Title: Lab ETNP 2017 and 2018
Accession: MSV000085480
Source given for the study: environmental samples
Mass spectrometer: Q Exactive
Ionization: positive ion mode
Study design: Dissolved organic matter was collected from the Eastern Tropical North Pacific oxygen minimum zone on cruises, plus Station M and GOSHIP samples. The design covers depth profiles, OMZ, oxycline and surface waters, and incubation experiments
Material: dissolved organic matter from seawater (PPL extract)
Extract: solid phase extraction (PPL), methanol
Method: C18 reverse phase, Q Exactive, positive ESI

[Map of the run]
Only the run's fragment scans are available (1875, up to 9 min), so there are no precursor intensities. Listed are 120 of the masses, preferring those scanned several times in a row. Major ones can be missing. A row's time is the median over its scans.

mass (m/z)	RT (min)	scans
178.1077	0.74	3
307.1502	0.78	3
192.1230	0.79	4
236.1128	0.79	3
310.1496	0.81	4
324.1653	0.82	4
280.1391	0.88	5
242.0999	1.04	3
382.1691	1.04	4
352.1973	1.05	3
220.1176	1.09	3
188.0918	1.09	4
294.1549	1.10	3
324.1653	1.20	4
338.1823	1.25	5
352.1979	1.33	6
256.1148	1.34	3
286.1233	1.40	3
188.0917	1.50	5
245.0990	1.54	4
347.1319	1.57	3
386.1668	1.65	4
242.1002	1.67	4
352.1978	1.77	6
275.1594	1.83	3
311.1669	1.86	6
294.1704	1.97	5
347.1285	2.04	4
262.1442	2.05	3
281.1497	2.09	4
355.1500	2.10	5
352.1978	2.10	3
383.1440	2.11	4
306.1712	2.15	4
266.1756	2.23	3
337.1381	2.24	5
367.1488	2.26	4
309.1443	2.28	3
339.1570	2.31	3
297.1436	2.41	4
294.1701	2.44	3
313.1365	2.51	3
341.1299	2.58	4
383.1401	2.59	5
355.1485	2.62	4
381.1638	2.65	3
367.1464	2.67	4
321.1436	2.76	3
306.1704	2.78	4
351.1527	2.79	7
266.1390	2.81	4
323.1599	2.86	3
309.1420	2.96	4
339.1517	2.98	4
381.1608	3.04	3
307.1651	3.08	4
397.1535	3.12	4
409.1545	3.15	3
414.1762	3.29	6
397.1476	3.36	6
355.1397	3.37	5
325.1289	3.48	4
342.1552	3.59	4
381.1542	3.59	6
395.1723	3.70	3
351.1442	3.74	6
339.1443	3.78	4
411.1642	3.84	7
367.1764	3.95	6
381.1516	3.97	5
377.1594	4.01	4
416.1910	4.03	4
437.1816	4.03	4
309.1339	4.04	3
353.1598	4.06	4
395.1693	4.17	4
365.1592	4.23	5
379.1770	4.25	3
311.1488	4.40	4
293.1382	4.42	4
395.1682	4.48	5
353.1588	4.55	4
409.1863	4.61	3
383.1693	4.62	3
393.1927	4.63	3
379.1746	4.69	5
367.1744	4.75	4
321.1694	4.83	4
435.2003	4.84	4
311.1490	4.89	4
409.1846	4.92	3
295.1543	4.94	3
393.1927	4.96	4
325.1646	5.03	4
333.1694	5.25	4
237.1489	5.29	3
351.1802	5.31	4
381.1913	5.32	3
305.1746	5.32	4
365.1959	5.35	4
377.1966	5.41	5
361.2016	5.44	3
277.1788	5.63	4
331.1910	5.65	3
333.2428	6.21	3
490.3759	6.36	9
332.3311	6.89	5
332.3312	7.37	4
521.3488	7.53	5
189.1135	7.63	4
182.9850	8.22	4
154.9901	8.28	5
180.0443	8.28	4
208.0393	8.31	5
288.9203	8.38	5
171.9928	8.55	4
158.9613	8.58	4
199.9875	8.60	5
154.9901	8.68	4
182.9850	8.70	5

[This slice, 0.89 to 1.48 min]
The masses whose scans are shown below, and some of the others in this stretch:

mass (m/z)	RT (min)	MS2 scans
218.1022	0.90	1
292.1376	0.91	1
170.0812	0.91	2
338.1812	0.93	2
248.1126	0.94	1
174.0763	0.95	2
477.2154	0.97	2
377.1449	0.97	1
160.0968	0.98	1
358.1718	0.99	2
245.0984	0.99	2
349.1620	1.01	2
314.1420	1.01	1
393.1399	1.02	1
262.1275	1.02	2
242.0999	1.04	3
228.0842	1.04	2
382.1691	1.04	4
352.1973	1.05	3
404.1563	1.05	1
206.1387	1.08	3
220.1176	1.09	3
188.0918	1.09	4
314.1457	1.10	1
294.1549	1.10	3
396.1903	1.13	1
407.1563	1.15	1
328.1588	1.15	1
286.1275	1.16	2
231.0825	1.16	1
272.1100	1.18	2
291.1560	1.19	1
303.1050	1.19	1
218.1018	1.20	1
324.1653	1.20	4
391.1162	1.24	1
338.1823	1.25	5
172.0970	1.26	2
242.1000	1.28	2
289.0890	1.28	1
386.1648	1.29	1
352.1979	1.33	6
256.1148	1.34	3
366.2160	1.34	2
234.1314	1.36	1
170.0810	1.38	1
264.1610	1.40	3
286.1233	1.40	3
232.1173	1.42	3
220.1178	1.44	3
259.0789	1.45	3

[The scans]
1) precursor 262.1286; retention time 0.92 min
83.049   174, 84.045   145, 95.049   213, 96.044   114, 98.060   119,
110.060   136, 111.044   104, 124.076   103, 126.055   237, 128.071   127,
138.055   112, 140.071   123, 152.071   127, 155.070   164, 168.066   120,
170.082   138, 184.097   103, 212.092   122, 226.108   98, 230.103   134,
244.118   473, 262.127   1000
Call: Composition C11H20NO6+; not identified further. This scan alone may not settle the call.
Peak formulas, by exact mass:
- 83.049: C5H7O+
- 84.045: C4H6NO+
- 95.049: C6H7O+
- 96.044: C5H6NO+
- 98.060: C5H8NO+
- 110.060: C6H8NO+
- 111.044: C6H7O2+
- 124.076: C7H10NO+
- 126.055: C6H8NO2+
- 128.071: C6H10NO2+
- 138.055: C7H8NO2+
- 140.071: C7H10NO2+
- 152.071: C8H10NO2+
- 155.070: C8H11O3+
- 168.066: C8H10NO3+
- 170.082: C8H12NO3+ loss of C3H8O3
- 184.097: C9H14NO3+ loss of C2H6O3
- 212.092: C10H14NO4+
- 226.108: C11H16NO4+ loss of 2 H2O
- 230.103: C10H16NO5+ loss of CH4O
- 244.118: C11H18NO5+ loss of H2O
- 262.127: C11H20NO6+ (precursor)

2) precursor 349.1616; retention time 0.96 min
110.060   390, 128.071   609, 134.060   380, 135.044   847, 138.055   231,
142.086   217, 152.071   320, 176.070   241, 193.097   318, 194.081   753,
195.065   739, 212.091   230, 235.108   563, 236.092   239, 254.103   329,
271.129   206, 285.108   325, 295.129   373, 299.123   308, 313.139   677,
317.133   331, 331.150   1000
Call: C14H25N2O8+; most likely C14H24N2O8 as [M+H]+. No structure assigned.
Peak formulas, by exact mass:
- 110.060: C6H8NO+
- 128.071: C6H10NO2+
- 134.060: C8H8NO+
- 135.044: C8H7O2+
- 138.055: C7H8NO2+
- 142.086: C7H12NO2+
- 152.071: C8H10NO2+
- 176.070: C10H10NO2+
- 212.091: C10H14NO4+
- 235.108: C12H15N2O3+
- 236.092: C12H14NO4+
- 254.103: C12H16NO5+
- 271.129: C12H19N2O5+ loss of C2H6O3
- 285.108: C12H17N2O6+
- 295.129: C14H19N2O5+ loss of 3 H2O
- 299.123: C13H19N2O6+
- 313.139: C14H21N2O6+ loss of 2 H2O
- 317.133: C13H21N2O7+ loss of CH4O
- 331.150: C14H23N2O7+ loss of H2O

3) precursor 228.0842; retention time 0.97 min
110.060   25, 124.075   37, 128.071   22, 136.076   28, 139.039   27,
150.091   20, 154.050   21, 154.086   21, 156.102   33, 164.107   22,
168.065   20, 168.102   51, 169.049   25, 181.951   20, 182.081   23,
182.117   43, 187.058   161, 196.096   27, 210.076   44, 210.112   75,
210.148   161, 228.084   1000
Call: Composition C8H15NNaO5+; not identified further. This ion alone may not settle the call.
Peak formulas, by exact mass:
- 110.060: C6H8NO+
- 124.075: C7H10NO+
- 128.071: C6H10NO2+
- 136.076: C8H10NO+
- 139.039: C7H7O3+
- 154.050: C7H8NO3+
- 154.086: C8H12NO2+
- 168.065: C8H10NO3+
- 169.049: C8H9O4+
- 187.058: C6H12NaO5+ loss of C2H3N
- 228.084: C8H15NNaO5+ (precursor)

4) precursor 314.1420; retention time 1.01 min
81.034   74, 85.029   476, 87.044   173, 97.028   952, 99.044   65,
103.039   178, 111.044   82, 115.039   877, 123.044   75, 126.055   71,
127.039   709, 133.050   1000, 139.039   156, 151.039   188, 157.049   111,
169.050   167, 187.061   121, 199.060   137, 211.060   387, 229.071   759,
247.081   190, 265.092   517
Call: Fragments with one fitting formula: 169.050 C8H9O4+, 139.039 C7H7O3+, 133.050 C5H9O4+, 127.039 C6H7O3+, 126.055 C6H8NO2+, 123.044 C7H7O2+, 115.039 C5H7O3+, 111.044 C6H7O2+, 103.039 C4H7O3+, 99.044 C5H7O2+, 97.028 C5H5O2+, 87.044 C4H7O2+, 85.029 C4H5O2+, 81.034 C5H5O+. Formula candidates: C15H24NO4S+, score 0.21. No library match.

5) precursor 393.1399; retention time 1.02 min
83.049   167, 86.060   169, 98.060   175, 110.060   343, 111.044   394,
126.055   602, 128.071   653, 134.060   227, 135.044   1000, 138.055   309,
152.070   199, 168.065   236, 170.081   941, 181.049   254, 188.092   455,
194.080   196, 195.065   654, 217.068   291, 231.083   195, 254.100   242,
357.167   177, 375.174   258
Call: Fragments with one fitting formula: 170.081 C8H12NO3+, 128.071 C6H10NO2+, 126.055 C6H8NO2+, 98.060 C5H8NO+, 86.060 C4H8NO+, 83.049 C5H7O+. Formula candidates: C17H21N4O7+, score 0.44. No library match.

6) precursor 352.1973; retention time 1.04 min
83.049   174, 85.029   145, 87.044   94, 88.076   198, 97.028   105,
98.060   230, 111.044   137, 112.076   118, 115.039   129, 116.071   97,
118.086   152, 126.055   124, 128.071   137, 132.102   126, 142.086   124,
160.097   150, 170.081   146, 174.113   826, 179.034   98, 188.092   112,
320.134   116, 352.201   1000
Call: Formula candidates: C15H30NO8+, score 0.64. Assuming C15H30NO8+: assigned product ions: 188.092 C8H14NO4+, 179.034 C9H7O4+, 174.113 C8H16NO3+, 170.081 C8H12NO3+, 160.097 C7H14NO3+, 115.039 C5H7O3+, 111.044 C6H7O2+, 97.028 C5H5O2+, 87.044 C4H7O2+, 85.029 C4H5O2+, 83.049 C5H7O+. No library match.

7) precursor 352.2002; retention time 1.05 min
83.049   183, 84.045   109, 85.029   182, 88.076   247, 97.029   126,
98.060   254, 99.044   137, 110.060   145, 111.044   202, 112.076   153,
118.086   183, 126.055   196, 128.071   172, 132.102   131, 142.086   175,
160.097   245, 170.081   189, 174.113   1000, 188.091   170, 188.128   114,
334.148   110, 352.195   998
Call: Fragments with one fitting formula: 174.113 C8H16NO3+, 160.097 C7H14NO3+, 142.086 C7H12NO2+, 132.102 C6H14NO2+, 128.071 C6H10NO2+, 126.055 C6H8NO2+, 118.086 C5H12NO2+, 112.076 C6H10NO+, 111.044 C6H7O2+, 110.060 C6H8NO+, 99.044 C5H7O2+, 98.060 C5H8NO+, 97.029 C5H5O2+, 88.076 C4H10NO+, 85.029 C4H5O2+, 84.045 C4H6NO+, 83.049 C5H7O+. No confident formula. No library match.

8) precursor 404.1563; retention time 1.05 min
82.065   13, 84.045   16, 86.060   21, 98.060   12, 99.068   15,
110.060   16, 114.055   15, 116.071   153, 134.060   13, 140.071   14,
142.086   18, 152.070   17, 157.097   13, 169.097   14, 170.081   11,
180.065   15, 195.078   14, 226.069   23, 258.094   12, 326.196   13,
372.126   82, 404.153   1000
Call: Fragments with one fitting formula: 157.097 C7H13N2O2+, 152.070 C8H10NO2+, 142.086 C7H12NO2+, 140.071 C7H10NO2+, 116.071 C5H10NO2+, 114.055 C5H8NO2+, 110.060 C6H8NO+, 98.060 C5H8NO+, 86.060 C4H8NO+, 84.045 C4H6NO+, 82.065 C5H8N+. No confident formula. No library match.

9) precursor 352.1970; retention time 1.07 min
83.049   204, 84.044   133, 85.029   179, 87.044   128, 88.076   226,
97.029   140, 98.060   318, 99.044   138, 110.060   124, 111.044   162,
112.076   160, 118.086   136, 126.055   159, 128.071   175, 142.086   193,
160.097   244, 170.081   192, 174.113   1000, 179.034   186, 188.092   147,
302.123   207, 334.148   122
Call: Formula candidates: C15H30NO8+, score 0.82. Assuming C15H30NO8+: fragment formulas: 188.092 C8H14NO4+, 179.034 C9H7O4+, 174.113 C8H16NO3+, 170.081 C8H12NO3+, 160.097 C7H14NO3+, 111.044 C6H7O2+, 99.044 C5H7O2+, 97.029 C5H5O2+, 87.044 C4H7O2+, 85.029 C4H5O2+, 83.049 C5H7O+. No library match.

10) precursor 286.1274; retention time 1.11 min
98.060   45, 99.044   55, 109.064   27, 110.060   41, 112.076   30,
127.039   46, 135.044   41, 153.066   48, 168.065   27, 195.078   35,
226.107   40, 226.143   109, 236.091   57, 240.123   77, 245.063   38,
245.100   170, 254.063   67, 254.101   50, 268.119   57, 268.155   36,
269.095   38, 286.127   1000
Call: Losses from the precursor: CH4O to 254.101, CH2O2 to 240.123, C2H4O2 to 226.107. Fragments with one fitting formula: 153.066 C7H9N2O2+, 127.039 C6H7O3+, 112.076 C6H10NO+, 110.060 C6H8NO+, 109.064 C7H9O+, 99.044 C5H7O2+, 98.060 C5H8NO+. No confident formula. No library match.

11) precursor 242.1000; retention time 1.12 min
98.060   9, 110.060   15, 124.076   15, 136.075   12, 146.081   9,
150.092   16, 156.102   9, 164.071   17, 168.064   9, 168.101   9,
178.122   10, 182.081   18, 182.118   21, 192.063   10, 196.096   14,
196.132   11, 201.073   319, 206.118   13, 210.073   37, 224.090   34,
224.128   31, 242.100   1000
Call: Ion formula probably C9H17NNaO5+.
Peak formulas, by exact mass:
- 110.060: C6H8NO+
- 124.076: C7H10NO+
- 150.092: C9H12NO+
- 164.071: C9H10NO2+
- 182.081: C9H12NO3+
- 201.073: C7H14NaO5+ loss of C2H3N
- 210.073: C8H13NNaO4+ loss of CH4O
- 224.090: C9H15NNaO4+ loss of H2O
- 242.100: C9H17NNaO5+ (precursor)

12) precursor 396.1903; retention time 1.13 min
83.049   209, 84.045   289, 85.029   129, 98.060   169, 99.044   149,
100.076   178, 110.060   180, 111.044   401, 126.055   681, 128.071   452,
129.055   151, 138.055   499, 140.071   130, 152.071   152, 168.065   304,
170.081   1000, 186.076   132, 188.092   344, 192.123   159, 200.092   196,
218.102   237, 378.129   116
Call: Fragments with one fitting formula: 170.081 C8H12NO3+, 152.071 C8H10NO2+, 140.071 C7H10NO2+, 138.055 C7H8NO2+, 129.055 C6H9O3+, 128.071 C6H10NO2+, 126.055 C6H8NO2+, 111.044 C6H7O2+, 110.060 C6H8NO+, 100.076 C5H10NO+, 99.044 C5H7O2+, 98.060 C5H8NO+, 85.029 C4H5O2+, 84.045 C4H6NO+, 83.049 C5H7O+. No confident formula. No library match.

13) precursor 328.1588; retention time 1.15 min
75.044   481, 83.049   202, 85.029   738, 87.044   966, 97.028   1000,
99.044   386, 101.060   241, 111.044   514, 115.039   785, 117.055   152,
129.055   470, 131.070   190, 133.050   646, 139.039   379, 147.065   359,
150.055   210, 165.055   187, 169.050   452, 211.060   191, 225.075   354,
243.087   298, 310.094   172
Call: Composition C12H26NO9+; not identified further. Likely class: Organooxygen compounds.
Peak formulas, by exact mass:
- 75.044: C3H7O2+
- 83.049: C5H7O+
- 85.029: C4H5O2+
- 87.044: C4H7O2+
- 97.028: C5H5O2+
- 99.044: C5H7O2+
- 101.060: C5H9O2+
- 111.044: C6H7O2+
- 115.039: C5H7O3+
- 117.055: C5H9O3+
- 129.055: C6H9O3+
- 131.070: C6H11O3+
- 133.050: C5H9O4+
- 139.039: C7H7O3+
- 147.065: C6H11O4+
- 150.055: C8H8NO2+
- 165.055: C9H9O3+
- 169.050: C8H9O4+
- 211.060: C10H11O5+
- 243.087: C11H15O6+

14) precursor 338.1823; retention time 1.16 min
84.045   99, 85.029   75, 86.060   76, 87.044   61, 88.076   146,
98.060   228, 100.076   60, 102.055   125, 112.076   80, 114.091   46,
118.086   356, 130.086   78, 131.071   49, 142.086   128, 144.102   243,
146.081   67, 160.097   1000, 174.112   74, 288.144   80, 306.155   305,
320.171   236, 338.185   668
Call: Losses from the precursor: H2O to 320.171. Formula candidates: C14H28NO8+, score 0.78. Assuming C14H28NO8+: assigned product ions: 320.171 C14H26NO7+, 306.155 C13H24NO7+, 288.144 C13H22NO6+, 174.112 C8H16NO3+, 160.097 C7H14NO3+, 146.081 C6H12NO3+, 144.102 C7H14NO2+, 142.086 C7H12NO2+, 131.071 C6H11O3+, 130.086 C6H12NO2+, 118.086 C5H12NO2+, 114.091 C6H12NO+, 112.076 C6H10NO+, 102.055 C4H8NO2+, 100.076 C5H10NO+, 98.060 C5H8NO+, 88.076 C4H10NO+, 87.044 C4H7O2+, 86.060 C4H8NO+, 85.029 C4H5O2+, 84.045 C4H6NO+. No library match.

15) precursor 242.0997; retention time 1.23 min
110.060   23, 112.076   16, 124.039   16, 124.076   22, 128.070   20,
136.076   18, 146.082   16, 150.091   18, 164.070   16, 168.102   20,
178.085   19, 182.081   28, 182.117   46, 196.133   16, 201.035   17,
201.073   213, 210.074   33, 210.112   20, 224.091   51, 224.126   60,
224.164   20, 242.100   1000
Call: Ion formula probably C9H17NNaO5+.
Peak formulas, by exact mass:
- 110.060: C6H8NO+
- 112.076: C6H10NO+
- 124.039: C6H6NO2+
- 124.076: C7H10NO+
- 128.070: C6H10NO2+
- 136.076: C8H10NO+
- 146.082: C6H12NO3+ loss of C3H5NaO2
- 150.091: C9H12NO+
- 164.070: C9H10NO2+
- 168.102: C9H14NO2+
- 182.081: C9H12NO3+
- 201.073: C7H14NaO5+ loss of C2H3N
- 210.074: C8H13NNaO4+ loss of CH4O
- 242.100: C9H17NNaO5+ (precursor)

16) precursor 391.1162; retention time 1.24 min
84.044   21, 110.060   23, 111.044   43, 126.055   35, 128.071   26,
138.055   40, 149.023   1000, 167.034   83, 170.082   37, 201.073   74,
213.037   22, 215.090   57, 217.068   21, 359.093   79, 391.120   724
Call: Formula candidates: C15H23N2O8S+, score 0.31. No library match.

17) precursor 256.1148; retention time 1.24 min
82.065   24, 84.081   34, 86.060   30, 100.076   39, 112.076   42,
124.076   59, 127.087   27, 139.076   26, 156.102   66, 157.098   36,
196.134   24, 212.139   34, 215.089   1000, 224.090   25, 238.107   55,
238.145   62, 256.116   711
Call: Fragments with one fitting formula: 156.102 C8H14NO2+. Formula candidates: C10H19NNaO5+, score 0.09. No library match.

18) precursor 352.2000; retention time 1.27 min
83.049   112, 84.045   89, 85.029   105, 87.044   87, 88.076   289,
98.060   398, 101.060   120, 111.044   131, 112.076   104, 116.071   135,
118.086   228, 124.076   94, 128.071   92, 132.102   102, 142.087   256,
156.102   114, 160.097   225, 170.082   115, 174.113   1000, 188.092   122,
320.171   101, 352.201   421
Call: Fragments with one fitting formula: 174.113 C8H16NO3+, 160.097 C7H14NO3+, 156.102 C8H14NO2+, 142.087 C7H12NO2+, 132.102 C6H14NO2+, 128.071 C6H10NO2+, 124.076 C7H10NO+, 118.086 C5H12NO2+, 116.071 C5H10NO2+, 112.076 C6H10NO+, 111.044 C6H7O2+, 101.060 C5H9O2+, 98.060 C5H8NO+, 88.076 C4H10NO+, 87.044 C4H7O2+, 85.029 C4H5O2+, 84.045 C4H6NO+, 83.049 C5H7O+. No confident formula. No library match.

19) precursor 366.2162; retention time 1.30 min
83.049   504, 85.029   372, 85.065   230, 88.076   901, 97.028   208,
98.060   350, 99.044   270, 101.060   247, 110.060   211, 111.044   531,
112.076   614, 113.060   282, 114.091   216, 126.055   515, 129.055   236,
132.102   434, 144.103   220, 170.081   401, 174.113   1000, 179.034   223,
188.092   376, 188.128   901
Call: Fragments with one fitting formula: 174.113 C8H16NO3+, 144.103 C7H14NO2+, 132.102 C6H14NO2+, 129.055 C6H9O3+, 126.055 C6H8NO2+, 114.091 C6H12NO+, 113.060 C6H9O2+, 112.076 C6H10NO+, 111.044 C6H7O2+, 110.060 C6H8NO+, 101.060 C5H9O2+, 99.044 C5H7O2+, 98.060 C5H8NO+, 97.028 C5H5O2+, 88.076 C4H10NO+, 85.065 C5H9O+, 85.029 C4H5O2+, 83.049 C5H7O+. No confident formula. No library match.

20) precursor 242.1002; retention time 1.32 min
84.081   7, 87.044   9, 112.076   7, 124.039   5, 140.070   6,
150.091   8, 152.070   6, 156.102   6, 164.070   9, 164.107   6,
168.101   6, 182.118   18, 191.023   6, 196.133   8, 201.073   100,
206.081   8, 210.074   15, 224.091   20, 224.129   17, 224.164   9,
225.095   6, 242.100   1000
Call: Ion formula probably C9H17NNaO5+.
Peak formulas, by exact mass:
- 84.081: C5H10N+
- 87.044: C4H7O2+
- 112.076: C6H10NO+
- 124.039: C6H6NO2+
- 140.070: C7H10NO2+
- 150.091: C9H12NO+
- 152.070: C8H10NO2+
- 156.102: C8H14NO2+ loss of CH3NaO3
- 164.070: C9H10NO2+
- 168.101: C9H14NO2+
- 201.073: C7H14NaO5+ loss of C2H3N
- 210.074: C8H13NNaO4+ loss of CH4O
- 242.100: C9H17NNaO5+ (precursor)

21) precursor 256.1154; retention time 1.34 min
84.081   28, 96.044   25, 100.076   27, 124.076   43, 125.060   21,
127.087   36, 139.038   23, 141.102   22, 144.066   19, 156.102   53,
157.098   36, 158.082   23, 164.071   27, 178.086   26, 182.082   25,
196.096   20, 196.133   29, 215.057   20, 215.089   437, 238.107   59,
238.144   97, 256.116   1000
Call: C10H19NNaO5+; most likely C10H19NO5 as [M+Na]+. No structure assigned. Likely class: Organooxygen compounds. This ion alone may not settle the call.
Peak formulas, by exact mass:
- 84.081: C5H10N+
- 96.044: C5H6NO+
- 100.076: C5H10NO+
- 124.076: C7H10NO+
- 125.060: C7H9O2+
- 139.038: C7H7O3+
- 144.066: C6H10NO3+
- 156.102: C8H14NO2+
- 158.082: C7H12NO3+ loss of C3H7NaO2
- 164.071: C9H10NO2+
- 178.086: C10H12NO2+
- 182.082: C9H12NO3+
- 196.096: C10H14NO3+
- 215.089: C8H16NaO5+ loss of C2H3N
- 256.116: C10H19NNaO5+ (precursor)

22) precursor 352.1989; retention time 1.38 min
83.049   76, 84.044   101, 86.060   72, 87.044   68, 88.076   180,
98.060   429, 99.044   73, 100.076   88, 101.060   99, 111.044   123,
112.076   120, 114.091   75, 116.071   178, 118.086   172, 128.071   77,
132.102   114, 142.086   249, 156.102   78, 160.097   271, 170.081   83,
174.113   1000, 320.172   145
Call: Losses from the precursor: CH4O to 320.172. Fragments with one fitting formula: 174.113 C8H16NO3+, 160.097 C7H14NO3+, 156.102 C8H14NO2+, 142.086 C7H12NO2+, 132.102 C6H14NO2+, 128.071 C6H10NO2+, 118.086 C5H12NO2+, 116.071 C5H10NO2+, 114.091 C6H12NO+, 112.076 C6H10NO+, 111.044 C6H7O2+, 101.060 C5H9O2+, 100.076 C5H10NO+, 99.044 C5H7O2+, 98.060 C5H8NO+, 88.076 C4H10NO+, 87.044 C4H7O2+, 86.060 C4H8NO+, 84.044 C4H6NO+, 83.049 C5H7O+. No confident formula. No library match.

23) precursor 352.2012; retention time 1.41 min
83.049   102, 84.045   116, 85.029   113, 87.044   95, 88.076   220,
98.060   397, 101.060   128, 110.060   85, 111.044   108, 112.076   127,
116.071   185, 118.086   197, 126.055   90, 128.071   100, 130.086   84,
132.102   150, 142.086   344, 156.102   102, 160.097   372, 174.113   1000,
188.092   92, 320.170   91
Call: Fragments with one fitting formula: 174.113 C8H16NO3+, 160.097 C7H14NO3+, 156.102 C8H14NO2+, 142.086 C7H12NO2+, 132.102 C6H14NO2+, 130.086 C6H12NO2+, 128.071 C6H10NO2+, 126.055 C6H8NO2+, 118.086 C5H12NO2+, 116.071 C5H10NO2+, 112.076 C6H10NO+, 111.044 C6H7O2+, 110.060 C6H8NO+, 101.060 C5H9O2+, 98.060 C5H8NO+, 88.076 C4H10NO+, 87.044 C4H7O2+, 85.029 C4H5O2+, 84.045 C4H6NO+, 83.049 C5H7O+. No confident formula. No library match.

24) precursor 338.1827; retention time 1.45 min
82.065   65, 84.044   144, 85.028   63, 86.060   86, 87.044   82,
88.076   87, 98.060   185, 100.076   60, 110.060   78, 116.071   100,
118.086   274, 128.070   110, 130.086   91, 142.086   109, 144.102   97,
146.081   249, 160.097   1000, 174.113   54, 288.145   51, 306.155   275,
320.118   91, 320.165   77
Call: Fragments with one fitting formula: 174.113 C8H16NO3+, 160.097 C7H14NO3+, 146.081 C6H12NO3+, 144.102 C7H14NO2+, 142.086 C7H12NO2+, 130.086 C6H12NO2+, 118.086 C5H12NO2+, 116.071 C5H10NO2+, 110.060 C6H8NO+, 100.076 C5H10NO+, 98.060 C5H8NO+, 88.076 C4H10NO+, 87.044 C4H7O2+, 86.060 C4H8NO+, 85.028 C4H5O2+, 84.044 C4H6NO+, 82.065 C5H8N+. No confident formula. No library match.

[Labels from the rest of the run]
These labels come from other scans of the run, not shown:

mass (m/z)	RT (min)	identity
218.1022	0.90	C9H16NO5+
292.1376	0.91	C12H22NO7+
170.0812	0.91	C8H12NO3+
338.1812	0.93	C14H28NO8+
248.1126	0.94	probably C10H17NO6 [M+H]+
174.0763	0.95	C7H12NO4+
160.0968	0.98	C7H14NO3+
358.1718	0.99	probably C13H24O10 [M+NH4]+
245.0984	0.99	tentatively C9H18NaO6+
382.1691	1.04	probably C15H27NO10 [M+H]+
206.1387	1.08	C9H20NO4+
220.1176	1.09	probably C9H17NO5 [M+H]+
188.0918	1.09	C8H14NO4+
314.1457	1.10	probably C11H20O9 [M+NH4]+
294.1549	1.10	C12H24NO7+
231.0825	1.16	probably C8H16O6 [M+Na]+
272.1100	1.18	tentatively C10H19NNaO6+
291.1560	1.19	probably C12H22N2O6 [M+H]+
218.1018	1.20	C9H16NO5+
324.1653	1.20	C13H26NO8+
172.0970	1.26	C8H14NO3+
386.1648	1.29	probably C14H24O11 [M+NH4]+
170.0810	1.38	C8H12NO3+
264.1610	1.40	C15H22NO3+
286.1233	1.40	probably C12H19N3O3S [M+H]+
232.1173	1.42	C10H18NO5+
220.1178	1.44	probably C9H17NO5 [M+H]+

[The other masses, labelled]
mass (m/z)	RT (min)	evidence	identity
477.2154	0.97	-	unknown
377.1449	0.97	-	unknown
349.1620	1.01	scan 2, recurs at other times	probably C14H24N2O8 [M+H]+ (perhaps background, or a peak's tail)
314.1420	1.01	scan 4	unknown
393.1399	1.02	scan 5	unknown
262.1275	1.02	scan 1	probably C11H20NO6+
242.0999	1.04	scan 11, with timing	probably [M+Na]+ of the molecule that gives 220.1176 (C9H17NO5)
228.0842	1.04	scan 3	probably C8H15NNaO5+
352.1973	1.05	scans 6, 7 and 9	unknown
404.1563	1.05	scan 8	unknown
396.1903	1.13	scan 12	unknown
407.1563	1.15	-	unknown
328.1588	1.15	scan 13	C12H26NO9+
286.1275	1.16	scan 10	unknown
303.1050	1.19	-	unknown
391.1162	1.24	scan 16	unknown
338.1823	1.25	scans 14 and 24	unknown
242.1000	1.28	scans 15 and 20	tentatively C9H17NNaO5+
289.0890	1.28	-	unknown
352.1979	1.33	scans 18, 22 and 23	unknown
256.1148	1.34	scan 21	probably C10H19NO5 [M+Na]+
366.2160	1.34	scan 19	unknown
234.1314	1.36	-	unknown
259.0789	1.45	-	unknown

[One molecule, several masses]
- At 1.09 min, 2 masses probably come from one molecule, C9H17NO5: 220.1176 [M+H]+ and 242.0999 [M+Na]+.